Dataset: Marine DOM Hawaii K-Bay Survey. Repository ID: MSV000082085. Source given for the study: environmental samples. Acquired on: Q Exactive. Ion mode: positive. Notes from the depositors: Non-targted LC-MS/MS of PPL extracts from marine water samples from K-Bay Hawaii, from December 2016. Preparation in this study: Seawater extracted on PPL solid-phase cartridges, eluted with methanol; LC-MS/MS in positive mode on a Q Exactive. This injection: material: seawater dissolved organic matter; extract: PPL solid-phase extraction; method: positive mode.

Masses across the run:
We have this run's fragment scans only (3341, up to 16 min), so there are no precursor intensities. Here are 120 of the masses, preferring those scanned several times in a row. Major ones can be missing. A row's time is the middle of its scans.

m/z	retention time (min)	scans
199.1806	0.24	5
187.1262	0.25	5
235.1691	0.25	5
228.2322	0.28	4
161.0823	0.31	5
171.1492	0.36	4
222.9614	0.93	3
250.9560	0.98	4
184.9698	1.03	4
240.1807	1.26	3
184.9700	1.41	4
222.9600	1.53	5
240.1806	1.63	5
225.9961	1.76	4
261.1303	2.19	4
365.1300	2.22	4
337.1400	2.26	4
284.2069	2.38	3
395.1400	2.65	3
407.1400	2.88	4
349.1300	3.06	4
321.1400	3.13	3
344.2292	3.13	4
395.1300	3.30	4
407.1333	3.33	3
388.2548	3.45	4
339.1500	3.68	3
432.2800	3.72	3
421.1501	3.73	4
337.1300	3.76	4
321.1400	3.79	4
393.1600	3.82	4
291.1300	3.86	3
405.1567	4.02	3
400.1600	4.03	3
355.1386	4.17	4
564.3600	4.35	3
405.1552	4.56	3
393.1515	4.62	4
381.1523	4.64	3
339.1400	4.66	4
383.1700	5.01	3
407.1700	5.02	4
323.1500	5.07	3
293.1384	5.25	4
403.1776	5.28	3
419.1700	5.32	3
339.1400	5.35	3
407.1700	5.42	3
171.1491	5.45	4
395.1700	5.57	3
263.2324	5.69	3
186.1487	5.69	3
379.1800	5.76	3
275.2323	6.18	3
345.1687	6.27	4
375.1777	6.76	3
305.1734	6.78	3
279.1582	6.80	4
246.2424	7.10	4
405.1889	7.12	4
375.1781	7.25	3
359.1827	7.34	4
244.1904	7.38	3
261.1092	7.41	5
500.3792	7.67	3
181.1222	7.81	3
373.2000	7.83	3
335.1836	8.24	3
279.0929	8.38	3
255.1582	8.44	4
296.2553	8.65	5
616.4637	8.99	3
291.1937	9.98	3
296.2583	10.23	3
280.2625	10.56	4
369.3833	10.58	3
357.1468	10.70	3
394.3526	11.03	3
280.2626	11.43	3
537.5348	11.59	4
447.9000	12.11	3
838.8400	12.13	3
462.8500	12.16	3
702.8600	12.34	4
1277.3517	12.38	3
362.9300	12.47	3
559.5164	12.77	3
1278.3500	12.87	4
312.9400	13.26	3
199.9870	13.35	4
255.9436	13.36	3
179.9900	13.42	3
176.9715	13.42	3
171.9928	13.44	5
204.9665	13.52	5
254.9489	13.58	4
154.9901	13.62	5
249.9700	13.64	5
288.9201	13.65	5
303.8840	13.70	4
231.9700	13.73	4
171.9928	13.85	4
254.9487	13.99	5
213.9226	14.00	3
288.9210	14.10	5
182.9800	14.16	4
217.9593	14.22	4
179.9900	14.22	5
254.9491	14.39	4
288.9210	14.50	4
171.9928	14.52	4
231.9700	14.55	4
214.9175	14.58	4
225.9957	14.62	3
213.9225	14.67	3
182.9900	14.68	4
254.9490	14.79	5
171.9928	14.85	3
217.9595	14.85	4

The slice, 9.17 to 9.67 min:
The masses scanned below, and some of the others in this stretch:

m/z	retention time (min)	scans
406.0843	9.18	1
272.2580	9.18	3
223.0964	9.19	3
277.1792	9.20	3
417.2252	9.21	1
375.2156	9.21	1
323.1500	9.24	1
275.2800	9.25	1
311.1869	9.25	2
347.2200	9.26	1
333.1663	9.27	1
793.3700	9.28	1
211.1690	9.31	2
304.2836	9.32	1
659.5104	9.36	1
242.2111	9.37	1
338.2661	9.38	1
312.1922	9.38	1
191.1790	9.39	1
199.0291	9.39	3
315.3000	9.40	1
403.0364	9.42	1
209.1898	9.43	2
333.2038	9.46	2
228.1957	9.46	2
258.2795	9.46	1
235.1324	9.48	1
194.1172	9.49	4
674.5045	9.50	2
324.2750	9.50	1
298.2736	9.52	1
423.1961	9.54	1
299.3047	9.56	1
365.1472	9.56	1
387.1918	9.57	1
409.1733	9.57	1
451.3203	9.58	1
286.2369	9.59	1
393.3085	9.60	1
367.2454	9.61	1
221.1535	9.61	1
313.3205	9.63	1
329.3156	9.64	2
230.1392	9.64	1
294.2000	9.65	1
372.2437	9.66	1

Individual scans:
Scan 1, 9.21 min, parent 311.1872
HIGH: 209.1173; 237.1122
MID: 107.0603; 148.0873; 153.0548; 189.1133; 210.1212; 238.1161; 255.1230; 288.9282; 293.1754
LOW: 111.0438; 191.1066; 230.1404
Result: Fragments: 237.1122 C13H17O4+, 209.1173 C12H17O3+. Best ion formula, uncertain: C17H27O5+. (p = 0.58)

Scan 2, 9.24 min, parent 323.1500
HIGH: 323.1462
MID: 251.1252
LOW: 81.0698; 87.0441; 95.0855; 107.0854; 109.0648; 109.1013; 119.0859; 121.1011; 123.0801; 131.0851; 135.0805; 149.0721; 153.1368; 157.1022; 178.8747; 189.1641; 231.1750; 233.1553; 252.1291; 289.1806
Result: Small ions: 157.1022 C12H13+, 109.1013 C8H13+, 107.0854 C8H11+, 95.0855 C7H11+, 87.0441 C4H7O2+.

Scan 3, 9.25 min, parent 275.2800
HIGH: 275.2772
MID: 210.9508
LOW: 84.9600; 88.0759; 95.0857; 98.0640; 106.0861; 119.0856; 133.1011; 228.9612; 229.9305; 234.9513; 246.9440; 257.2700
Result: Small ions: 88.0759 C4H10NO+.

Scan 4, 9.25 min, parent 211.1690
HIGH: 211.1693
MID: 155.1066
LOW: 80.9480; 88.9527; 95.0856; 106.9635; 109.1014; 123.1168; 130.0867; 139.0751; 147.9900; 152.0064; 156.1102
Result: Fragments: 155.1066 C9H15O2+, 139.0751 C8H11O2+, 123.1168 C9H15+, 109.1014 C8H13+, 95.0856 C7H11+. Likely formula C13H22O2 ([M+H]+, ion C13H23O2+). (p = 0.80)

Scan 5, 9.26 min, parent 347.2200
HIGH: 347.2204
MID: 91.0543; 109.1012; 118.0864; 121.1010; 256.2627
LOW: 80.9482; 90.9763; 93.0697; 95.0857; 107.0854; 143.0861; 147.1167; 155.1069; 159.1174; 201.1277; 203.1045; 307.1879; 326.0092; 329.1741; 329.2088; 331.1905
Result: Best ion formula, uncertain: C21H31O4+. A better scan would help confirm this.

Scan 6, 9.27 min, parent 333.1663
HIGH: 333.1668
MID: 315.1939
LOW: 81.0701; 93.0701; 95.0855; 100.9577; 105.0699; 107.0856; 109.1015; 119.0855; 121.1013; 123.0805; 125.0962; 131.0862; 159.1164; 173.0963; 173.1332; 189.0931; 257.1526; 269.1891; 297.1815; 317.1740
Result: Assigned product ions: 109.1015 C8H13+, 107.0856 C8H11+. Best ion formula, uncertain: C17H26NaO5+. (p = 0.58)

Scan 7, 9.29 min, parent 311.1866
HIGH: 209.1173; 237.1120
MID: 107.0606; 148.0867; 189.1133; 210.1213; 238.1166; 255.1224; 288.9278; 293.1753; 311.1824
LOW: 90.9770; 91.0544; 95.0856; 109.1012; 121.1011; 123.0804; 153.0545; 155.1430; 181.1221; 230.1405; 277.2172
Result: Fragment formulas: 237.1120 C13H17O4+, 209.1173 C12H17O3+. Best ion formula, uncertain: C17H27O5+. (p = 0.58)

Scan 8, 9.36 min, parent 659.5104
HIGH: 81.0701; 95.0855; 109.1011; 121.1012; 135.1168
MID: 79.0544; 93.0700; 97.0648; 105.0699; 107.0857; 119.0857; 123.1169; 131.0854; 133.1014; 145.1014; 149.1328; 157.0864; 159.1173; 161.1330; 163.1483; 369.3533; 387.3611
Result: Ranked ion formulas (unconfirmed): C37H71O9+, score 0.49; C36H72N2O6P+, score 0.14. Small ions: 135.1168 C10H15+, 121.1012 C9H13+, 109.1011 C8H13+, 95.0855 C7H11+, 81.0701 C6H9+.

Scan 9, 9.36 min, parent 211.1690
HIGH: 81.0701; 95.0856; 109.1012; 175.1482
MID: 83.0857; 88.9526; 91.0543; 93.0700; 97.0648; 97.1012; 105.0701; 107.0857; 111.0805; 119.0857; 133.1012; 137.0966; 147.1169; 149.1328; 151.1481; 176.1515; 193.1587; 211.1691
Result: Assigned product ions: 175.1482 C13H19+, 133.1012 C10H13+, 109.1012 C8H13+, 95.0856 C7H11+, 83.0857 C6H11+, 81.0701 C6H9+. The ion is C13H23O2+. (p = 1.00)

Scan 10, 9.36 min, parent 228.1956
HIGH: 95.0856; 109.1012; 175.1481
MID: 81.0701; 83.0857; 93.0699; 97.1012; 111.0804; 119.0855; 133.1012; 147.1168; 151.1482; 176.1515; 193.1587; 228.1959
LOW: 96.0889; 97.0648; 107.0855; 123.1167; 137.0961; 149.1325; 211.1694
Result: Assigned product ions: 175.1481 C13H19+, 109.1012 C8H13+, 95.0856 C7H11+, 81.0701 C6H9+. The ion is C13H26NO2+. (p = 1.00)

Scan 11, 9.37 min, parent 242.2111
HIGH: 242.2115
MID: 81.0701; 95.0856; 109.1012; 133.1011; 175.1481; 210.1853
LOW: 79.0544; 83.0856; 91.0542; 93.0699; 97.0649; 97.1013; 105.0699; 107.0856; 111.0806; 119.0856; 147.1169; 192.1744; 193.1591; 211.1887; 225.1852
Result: Assigned product ions: 210.1853 C13H24NO+, 175.1481 C13H19+, 133.1011 C10H13+, 109.1012 C8H13+, 95.0856 C7H11+, 81.0701 C6H9+. The ion is C14H28NO2+. (p = 1.00)

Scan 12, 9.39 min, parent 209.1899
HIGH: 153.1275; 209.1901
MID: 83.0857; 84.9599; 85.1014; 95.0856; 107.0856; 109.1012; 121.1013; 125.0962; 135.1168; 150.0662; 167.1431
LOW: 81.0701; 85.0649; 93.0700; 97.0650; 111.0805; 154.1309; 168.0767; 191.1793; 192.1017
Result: Peaks explained: 153.1275 C10H17O+, 135.1168 C10H15+, 125.0962 C8H13O+, 95.0856 C7H11+. The ion is C14H25O+. (p = 1.00)

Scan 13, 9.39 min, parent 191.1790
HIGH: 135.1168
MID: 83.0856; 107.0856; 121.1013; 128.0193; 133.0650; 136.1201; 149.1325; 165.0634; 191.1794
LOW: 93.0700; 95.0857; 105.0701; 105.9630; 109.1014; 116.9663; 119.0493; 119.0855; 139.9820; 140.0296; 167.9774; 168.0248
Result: Fragment formulas: 135.1168 C10H15+, 121.1013 C9H13+, 107.0856 C8H11+. The ion is C14H23+. (p = 1.00).
Chance of each structure for C14H24O [M+H-H2O]+: CC(C)=CC1(O)C2(C)CCC(C2)C1(C)C (0.08); 2-methyl-4-(2,6,6-trimethylcyclohexen-1-yl)but-3-en-2-ol, CC1=C(C=CC(C)(C)O)C(C)(C)CCC1 (0.04); 1,2,3,3,5,6-hexamethylbicyclo[2.2.2]oct-5-en-2-ol, CC1=C(C)C2(C)CCC1C(C)(C)C2(C)O (0.03); something else (0.85)

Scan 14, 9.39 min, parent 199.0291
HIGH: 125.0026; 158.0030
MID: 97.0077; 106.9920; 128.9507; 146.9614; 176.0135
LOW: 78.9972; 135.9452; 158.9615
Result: Likely iron adduct ion: FeC7H13NO2+. A better scan would help confirm this. (p = 0.95)

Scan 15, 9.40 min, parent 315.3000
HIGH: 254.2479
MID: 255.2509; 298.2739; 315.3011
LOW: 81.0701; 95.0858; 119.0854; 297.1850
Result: Peaks explained: 298.2739 C18H36NO2+, 254.2479 C16H32NO+. Likely formula C18H38N2O2 ([M+H]+, ion C18H39N2O2+). (p = 0.97)

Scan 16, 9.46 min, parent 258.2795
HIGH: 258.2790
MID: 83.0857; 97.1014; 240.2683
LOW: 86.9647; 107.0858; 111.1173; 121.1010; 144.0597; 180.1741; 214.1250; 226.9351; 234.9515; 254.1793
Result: Assigned product ions: 240.2683 C16H34N+, 111.1173 C8H15+, 97.1014 C7H13+, 83.0857 C6H11+. Likely formula C16H35NO ([M+H]+, ion C16H36NO+). (p = 0.94).
Chance of each structure for C16H35NO [M+H]+: 1-aminohexadecan-2-ol, CCCCCCCCCCCCCCC(O)CN (0.30); something else (0.70)

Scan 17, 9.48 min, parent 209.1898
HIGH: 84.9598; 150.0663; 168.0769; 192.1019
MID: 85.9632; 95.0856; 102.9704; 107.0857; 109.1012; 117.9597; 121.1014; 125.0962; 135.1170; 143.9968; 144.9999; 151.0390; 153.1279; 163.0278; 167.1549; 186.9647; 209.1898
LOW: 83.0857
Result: Peaks explained: 153.1279 C10H17O+, 135.1170 C10H15+, 125.0962 C8H13O+, 121.1014 C9H13+, 109.1012 C8H13+, 95.0856 C7H11+. The ion is C14H25O+. Some main peaks are unassigned, so the spectrum may be mixed.

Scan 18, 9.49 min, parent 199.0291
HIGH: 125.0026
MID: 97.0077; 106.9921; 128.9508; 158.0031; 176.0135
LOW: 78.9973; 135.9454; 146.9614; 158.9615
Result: Likely iron adduct ion: FeC7H13NO2+. A better scan would help confirm this. (p = 0.95)

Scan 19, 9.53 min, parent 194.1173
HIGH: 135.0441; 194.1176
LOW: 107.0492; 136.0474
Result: Peaks explained: 135.0441 C8H7O2+, 107.0492 C7H7O+. The ion is C11H16NO2+. (p = 0.99)

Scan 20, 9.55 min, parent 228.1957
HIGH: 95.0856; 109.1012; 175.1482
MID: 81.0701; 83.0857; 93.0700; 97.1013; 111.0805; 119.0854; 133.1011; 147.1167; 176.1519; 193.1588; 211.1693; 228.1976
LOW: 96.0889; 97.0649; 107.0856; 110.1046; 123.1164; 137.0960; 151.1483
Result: Peaks explained: 109.1012 C8H13+, 95.0856 C7H11+. The ion is C13H26NO2+. (p = 1.00)

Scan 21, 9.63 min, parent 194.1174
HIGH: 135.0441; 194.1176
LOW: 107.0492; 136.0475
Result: Assigned product ions: 135.0441 C8H7O2+, 107.0492 C7H7O+. The ion is C11H16NO2+. (p = 0.99)

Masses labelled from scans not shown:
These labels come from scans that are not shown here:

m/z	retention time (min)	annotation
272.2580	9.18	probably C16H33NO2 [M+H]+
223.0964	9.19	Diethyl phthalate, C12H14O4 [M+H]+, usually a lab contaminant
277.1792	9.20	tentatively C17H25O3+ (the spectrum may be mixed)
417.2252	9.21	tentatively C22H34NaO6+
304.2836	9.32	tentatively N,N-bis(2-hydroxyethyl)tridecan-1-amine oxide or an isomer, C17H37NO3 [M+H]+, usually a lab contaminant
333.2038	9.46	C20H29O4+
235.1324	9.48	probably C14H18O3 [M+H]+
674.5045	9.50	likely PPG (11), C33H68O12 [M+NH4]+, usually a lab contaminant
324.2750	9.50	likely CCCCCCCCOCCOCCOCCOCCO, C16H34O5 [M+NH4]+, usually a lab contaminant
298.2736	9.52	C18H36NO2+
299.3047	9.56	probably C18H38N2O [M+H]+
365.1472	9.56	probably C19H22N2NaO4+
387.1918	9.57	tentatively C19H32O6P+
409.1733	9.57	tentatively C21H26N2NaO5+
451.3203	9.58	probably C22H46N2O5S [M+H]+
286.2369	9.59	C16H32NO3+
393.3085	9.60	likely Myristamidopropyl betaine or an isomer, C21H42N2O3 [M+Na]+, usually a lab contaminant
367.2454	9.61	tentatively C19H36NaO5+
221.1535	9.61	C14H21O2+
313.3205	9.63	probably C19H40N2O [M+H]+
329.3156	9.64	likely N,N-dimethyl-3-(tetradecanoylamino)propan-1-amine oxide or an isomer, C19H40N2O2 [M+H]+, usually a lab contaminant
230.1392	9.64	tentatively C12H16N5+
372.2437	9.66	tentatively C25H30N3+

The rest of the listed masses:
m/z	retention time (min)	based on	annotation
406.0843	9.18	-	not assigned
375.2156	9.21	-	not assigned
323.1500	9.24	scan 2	not assigned
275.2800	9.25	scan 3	not assigned
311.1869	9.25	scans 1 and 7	tentatively C17H27O5+
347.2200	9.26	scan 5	tentatively C21H31O4+
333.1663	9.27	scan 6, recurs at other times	tentatively C17H26NaO5+ (perhaps background, or a peak's tail)
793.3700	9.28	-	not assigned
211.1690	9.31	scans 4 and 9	probably C13H22O2 [M+H]+
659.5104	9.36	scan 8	not assigned
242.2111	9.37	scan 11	C14H28NO2+
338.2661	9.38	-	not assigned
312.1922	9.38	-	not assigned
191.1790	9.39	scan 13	C14H23+
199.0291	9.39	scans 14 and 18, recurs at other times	probably an iron adduct ion (perhaps background, or a peak's tail)
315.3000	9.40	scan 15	probably C18H38N2O2 [M+H]+
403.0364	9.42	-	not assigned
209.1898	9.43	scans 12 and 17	C14H25O+
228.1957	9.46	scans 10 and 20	C13H26NO2+
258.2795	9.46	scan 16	probably C16H35NO [M+H]+
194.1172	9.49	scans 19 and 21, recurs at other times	C11H16NO2+ (perhaps background, or a peak's tail)
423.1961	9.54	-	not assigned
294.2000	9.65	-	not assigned